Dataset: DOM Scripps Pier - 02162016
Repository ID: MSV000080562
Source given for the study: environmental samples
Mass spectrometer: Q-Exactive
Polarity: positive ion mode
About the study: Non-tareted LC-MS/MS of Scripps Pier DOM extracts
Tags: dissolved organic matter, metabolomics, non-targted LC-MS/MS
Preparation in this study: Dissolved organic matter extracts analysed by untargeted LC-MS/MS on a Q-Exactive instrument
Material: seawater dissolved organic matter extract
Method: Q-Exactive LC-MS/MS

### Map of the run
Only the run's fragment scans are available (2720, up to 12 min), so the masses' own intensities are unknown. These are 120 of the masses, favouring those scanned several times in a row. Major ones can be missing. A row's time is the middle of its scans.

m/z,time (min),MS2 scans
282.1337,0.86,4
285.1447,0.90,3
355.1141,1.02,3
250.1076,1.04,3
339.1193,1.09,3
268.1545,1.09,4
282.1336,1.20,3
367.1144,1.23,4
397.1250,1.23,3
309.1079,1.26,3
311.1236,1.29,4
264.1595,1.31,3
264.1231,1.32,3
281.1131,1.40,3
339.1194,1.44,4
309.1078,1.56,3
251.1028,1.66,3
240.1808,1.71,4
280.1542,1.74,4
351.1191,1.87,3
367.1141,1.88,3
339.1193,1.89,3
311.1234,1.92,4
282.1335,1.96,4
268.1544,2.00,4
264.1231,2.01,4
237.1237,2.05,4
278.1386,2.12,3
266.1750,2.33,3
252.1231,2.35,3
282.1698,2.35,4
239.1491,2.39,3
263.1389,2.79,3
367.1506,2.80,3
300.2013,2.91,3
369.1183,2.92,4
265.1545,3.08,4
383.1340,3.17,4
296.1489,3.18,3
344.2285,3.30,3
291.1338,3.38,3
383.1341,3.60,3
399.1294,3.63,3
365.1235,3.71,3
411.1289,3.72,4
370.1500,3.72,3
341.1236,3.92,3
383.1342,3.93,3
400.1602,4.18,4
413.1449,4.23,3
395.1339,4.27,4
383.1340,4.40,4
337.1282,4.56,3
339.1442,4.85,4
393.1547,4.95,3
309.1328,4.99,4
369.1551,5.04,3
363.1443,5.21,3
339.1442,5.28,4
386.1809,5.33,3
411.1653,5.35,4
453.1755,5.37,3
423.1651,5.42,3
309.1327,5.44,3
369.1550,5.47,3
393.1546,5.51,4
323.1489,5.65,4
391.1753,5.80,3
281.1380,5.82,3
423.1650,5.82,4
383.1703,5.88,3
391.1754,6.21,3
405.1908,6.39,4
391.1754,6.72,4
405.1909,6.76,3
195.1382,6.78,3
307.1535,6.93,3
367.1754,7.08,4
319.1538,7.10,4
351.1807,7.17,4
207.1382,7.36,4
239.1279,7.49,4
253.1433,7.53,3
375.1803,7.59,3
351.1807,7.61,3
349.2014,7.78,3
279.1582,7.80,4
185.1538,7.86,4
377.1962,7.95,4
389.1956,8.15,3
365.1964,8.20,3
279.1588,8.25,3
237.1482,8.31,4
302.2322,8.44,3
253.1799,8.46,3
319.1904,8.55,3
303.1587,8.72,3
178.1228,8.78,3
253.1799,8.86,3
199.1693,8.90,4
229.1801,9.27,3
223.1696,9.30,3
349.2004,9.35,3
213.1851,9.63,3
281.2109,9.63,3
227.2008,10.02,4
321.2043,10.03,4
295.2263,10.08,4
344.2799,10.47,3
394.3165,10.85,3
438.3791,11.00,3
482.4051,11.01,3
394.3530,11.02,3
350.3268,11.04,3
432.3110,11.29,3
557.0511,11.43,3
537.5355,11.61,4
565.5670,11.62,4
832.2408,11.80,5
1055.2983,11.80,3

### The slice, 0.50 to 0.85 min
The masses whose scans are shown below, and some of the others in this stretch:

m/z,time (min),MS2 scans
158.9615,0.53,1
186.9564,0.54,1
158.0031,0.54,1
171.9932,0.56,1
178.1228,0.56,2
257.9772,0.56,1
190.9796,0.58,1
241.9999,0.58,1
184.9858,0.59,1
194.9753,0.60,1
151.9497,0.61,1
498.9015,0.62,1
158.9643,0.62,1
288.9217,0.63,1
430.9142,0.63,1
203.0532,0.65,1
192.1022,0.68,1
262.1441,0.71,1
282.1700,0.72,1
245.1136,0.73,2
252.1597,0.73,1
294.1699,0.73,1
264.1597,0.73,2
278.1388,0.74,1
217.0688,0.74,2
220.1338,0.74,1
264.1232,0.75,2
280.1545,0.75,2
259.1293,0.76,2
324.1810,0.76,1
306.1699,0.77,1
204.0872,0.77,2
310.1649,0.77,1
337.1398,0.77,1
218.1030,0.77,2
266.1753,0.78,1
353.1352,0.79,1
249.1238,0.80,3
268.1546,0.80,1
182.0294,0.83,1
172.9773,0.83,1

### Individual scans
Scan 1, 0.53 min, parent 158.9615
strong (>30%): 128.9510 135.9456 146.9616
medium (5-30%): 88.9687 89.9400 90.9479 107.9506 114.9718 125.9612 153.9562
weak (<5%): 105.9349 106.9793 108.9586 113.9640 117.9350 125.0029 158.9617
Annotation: Reads as salt cluster ion.

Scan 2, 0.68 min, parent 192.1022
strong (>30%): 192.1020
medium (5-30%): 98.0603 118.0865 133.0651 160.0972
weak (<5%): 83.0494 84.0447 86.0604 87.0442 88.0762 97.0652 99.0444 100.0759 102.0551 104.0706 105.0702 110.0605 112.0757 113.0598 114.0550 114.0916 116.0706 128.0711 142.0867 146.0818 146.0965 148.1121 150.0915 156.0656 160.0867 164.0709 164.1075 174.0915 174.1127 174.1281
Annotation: Tentative composition C11H14NO2+.
Peaks: 83.0494 C5H7O+; 84.0447 C4H6NO+; 86.0604 C4H8NO+; 87.0442 C4H7O2+; 88.0762 C4H10NO+; 97.0652 C6H9O+; 98.0603 C5H8NO+; 99.0444 C5H7O2+; 100.0759 C5H10NO+; 102.0551 C4H8NO2+; 104.0706 C4H10NO2+; 105.0702 C8H9+; 110.0605 C6H8NO+; 112.0757 C6H10NO+; 113.0598 C6H9O2+; 114.0550 C5H8NO2+; 116.0706 C5H10NO2+; 128.0711 C6H10NO2+; 133.0651 C9H9O+; 142.0867 C7H12NO2+; 146.0965 C10H12N+; 148.1121 C10H14N+; 150.0915 C9H12NO+; 164.0709 C9H10NO2+; 164.1075 C10H14NO+; 174.0915 C11H12NO+; 192.1020 C11H14NO2+ precursor

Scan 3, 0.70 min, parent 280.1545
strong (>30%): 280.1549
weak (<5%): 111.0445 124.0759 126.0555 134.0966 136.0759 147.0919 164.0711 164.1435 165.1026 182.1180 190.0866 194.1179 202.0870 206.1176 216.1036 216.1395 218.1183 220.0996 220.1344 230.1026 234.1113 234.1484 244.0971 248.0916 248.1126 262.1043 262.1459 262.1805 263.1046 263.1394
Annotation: Tentative composition C15H22NO4+. A better scan would help confirm this.

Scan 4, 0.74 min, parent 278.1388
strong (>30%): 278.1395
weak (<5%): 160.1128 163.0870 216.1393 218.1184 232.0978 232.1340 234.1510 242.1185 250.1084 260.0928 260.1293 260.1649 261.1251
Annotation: Ion C15H20NO4+, likely [M+H]+ of C15H19NO4; structure open.
Peaks: 160.1128 C11H14N+; 216.1393 C14H18NO+; 218.1184 C13H16NO2+; 232.0978 C13H14NO3+; 232.1340 C14H18NO2+; 242.1185 C15H16NO2+; 250.1084 C13H16NO4+; 260.1293 C15H18NO3+; 278.1395 C15H20NO4+ precursor

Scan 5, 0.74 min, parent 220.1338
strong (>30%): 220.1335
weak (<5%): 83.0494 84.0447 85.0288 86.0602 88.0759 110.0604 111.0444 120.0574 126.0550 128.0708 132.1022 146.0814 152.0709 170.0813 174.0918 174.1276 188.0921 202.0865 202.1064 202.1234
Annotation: Ion C13H18NO2+, likely [M+H]+ of C13H17NO2; structure open.
Peaks: 83.0494 C5H7O+; 84.0447 C4H6NO+; 85.0288 C4H5O2+; 86.0602 C4H8NO+; 88.0759 C4H10NO+; 110.0604 C6H8NO+; 111.0444 C6H7O2+; 120.0574 C8H8O+•; 126.0550 C6H8NO2+; 128.0708 C6H10NO2+; 132.1022 C6H14NO2+; 152.0709 C8H10NO2+; 174.0918 C11H12NO+; 174.1276 C12H16N+; 202.1234 C13H16NO+; 220.1335 C13H18NO2+ precursor

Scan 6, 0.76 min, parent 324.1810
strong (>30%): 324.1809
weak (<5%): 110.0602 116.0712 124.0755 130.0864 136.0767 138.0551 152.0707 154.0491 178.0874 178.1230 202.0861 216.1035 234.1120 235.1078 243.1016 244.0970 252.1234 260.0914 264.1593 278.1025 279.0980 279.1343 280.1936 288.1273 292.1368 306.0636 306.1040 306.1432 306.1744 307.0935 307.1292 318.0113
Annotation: Tentative composition C17H26NO5+. Another ion of the same compound would help confirm this.

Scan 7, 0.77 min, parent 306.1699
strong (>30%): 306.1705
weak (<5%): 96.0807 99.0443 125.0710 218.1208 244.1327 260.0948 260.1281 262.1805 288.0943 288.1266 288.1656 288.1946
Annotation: The ion is C17H24NO4+. A better scan would help confirm this.

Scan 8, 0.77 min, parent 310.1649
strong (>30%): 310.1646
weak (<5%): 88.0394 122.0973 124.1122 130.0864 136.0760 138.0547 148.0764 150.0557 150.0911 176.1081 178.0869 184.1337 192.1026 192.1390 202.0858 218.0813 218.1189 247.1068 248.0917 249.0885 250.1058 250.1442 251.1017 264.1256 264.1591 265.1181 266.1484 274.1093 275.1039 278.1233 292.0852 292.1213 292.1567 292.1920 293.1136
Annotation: The ion is C16H24NO5+. Another ion of the same compound would help confirm this.

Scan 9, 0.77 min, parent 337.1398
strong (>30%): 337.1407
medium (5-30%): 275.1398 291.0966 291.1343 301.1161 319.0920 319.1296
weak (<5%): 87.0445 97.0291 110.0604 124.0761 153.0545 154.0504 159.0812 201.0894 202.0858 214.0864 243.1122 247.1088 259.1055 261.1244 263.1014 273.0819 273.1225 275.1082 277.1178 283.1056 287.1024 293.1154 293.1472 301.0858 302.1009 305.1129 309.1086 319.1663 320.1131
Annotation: Tentative composition C16H21N2O6+.
Peaks: 110.0604 C6H8NO+; 124.0761 C7H10NO+; 153.0545 C8H9O3+; 214.0864 C13H12NO2+; 243.1122 C14H15N2O2+; 247.1088 C13H15N2O3+; 275.1398 C15H19N2O3+; 277.1178 C14H17N2O4+; 291.1343 C15H19N2O4+; 305.1129 C15H17N2O5+; 319.1296 C16H19N2O5+; 320.1131 C16H18NO6+; 337.1407 C16H21N2O6+ precursor

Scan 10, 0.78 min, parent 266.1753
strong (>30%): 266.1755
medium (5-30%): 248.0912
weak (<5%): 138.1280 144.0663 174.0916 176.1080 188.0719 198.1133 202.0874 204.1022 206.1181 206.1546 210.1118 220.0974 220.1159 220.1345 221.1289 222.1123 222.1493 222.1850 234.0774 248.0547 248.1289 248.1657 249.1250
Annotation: The ion is C15H24NO3+. A better scan would help confirm this.

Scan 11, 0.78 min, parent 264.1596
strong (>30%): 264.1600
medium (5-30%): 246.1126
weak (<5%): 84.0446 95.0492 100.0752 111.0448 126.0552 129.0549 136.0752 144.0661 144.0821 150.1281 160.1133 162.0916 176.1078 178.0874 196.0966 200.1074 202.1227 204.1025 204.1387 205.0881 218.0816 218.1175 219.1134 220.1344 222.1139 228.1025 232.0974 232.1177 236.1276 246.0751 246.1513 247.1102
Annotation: The ion is C15H22NO3+.
Peaks: 84.0446 C4H6NO+; 95.0492 C6H7O+; 100.0752 C5H10NO+; 111.0448 C6H7O2+; 126.0552 C6H8NO2+; 129.0549 C6H9O3+; 136.0752 C8H10NO+; 144.0661 C6H10NO3+; 150.1281 C10H16N+; 162.0916 C10H12NO+; 176.1078 C11H14NO+; 178.0874 C10H12NO2+; 196.0966 C10H14NO3+; 200.1074 C13H14NO+; 202.1227 C13H16NO+; 204.1025 C12H14NO2+; 204.1387 C13H18NO+; 218.1175 C13H16NO2+; 220.1344 C13H18NO2+; 236.1276 C13H18NO3+; 264.1600 C15H22NO3+ precursor

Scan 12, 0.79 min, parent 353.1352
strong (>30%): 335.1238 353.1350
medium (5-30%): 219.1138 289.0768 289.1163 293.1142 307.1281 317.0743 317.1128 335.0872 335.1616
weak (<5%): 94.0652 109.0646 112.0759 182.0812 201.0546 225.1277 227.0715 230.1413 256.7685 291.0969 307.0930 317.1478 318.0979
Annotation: Tentative composition C16H21N2O7+. The call may need more than this one scan.
Peaks: 94.0652 C6H8N+; 109.0646 C7H9O+; 112.0759 C6H10NO+; 182.0812 C9H12NO3+; 201.0546 C12H9O3+; 219.1138 C12H15N2O2+; 227.0715 C14H11O3+; 289.1163 C12H19NO7+•; 291.0969 C14H15N2O5+; 293.1142 C14H17N2O5+; 307.0930 C14H15N2O6+; 307.1281 C15H19N2O5+; 317.1128 C16H17N2O5+; 318.0979 C16H16NO6+; 335.1238 C16H19N2O6+; 353.1350 C16H21N2O7+ precursor

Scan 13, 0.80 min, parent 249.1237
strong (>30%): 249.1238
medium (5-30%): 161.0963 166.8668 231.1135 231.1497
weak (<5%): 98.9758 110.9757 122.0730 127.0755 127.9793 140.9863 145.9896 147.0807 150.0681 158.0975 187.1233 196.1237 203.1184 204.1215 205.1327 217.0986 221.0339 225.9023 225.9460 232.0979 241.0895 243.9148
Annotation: The ion is C13H17N2O3+. A better scan would help confirm this.
Peaks: 127.0755 C7H11O2+; 150.0681 C9H10O2+•; 161.0963 C11H13O+; 187.1233 C12H15N2+; 203.1184 C12H15N2O+; 231.1135 C13H15N2O2+; 232.0979 C13H14NO3+; 249.1238 C13H17N2O3+ precursor

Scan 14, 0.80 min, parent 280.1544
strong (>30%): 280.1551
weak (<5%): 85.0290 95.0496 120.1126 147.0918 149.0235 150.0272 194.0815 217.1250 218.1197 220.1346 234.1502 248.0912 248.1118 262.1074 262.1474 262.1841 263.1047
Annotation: Tentative composition C15H22NO4+. A better scan would help confirm this.

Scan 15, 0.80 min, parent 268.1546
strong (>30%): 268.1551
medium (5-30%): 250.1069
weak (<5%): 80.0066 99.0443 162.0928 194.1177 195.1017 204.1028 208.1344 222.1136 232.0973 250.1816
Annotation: Tentative composition C14H22NO4+.

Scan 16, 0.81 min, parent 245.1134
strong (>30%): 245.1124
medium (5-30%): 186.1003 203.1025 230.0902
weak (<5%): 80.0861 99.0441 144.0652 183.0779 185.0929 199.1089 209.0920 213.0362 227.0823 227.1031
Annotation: [M+H]+ of C10H16N2O5, probably palythine, COC1C(=N)CC(O)(CO)CC1=NCC(=O)O. Likely class: Carboxylic acids and derivatives.
Candidates for C10H16N2O5 [M+H]+, with the chance of each: palythine, COC1C(=N)CC(O)(CO)CC1=NCC(=O)O: 0.83; other: 0.17
Peaks: 99.0441 C5H7O2+; 144.0652 C6H10NO3+; 185.0929 C8H13N2O3+; 199.1089 C9H15N2O3+; 203.1025 C8H15N2O4+; 209.0920 C10H13N2O3+; 227.1031 C10H15N2O4+; 230.0902 C9H14N2O5+•; 245.1124 C10H17N2O5+ precursor

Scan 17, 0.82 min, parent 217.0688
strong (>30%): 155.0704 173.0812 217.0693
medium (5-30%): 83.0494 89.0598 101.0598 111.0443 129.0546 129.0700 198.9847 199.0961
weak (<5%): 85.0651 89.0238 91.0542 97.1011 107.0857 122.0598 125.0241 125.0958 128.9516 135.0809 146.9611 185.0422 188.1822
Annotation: The ion is C7H14NaO6+. A better scan would help confirm this.

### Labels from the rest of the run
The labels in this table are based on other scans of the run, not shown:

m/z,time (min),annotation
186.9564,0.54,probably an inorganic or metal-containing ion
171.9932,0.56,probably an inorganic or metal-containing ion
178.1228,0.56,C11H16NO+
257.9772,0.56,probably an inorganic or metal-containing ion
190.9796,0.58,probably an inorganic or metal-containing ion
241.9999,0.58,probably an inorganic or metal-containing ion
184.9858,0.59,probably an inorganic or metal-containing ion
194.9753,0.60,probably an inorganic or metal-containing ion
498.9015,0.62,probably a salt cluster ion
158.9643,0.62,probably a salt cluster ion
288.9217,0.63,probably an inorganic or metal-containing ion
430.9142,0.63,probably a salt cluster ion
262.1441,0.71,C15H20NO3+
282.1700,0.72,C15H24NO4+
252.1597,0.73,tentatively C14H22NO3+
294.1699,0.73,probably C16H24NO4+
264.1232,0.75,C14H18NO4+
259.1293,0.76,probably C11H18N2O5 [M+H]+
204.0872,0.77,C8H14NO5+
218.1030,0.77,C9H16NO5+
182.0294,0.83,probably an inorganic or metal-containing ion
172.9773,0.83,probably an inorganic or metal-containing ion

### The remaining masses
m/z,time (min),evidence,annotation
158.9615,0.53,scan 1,probably a salt cluster ion
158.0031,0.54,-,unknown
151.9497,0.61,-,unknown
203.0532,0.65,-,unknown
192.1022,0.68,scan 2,tentatively C11H14NO2+
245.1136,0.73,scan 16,"likely palythine, C10H16N2O5 [M+H]+"
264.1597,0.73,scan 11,C15H22NO3+
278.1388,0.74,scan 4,probably C15H19NO4 [M+H]+
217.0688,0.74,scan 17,probably C7H14NaO6+
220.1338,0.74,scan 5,probably C13H17NO2 [M+H]+
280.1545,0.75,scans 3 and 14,tentatively C15H22NO4+
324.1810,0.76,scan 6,tentatively C17H26NO5+
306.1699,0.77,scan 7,probably C17H24NO4+
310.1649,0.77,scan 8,probably C16H24NO5+
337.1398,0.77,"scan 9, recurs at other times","tentatively C16H21N2O6+ (perhaps background, or a peak's tail)"
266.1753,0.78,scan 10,probably C15H24NO3+
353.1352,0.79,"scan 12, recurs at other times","tentatively C16H21N2O7+ (perhaps background, or a peak's tail)"
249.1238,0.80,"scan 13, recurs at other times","probably C13H17N2O3+ (perhaps background, or a peak's tail)"
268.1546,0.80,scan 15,tentatively C14H22NO4+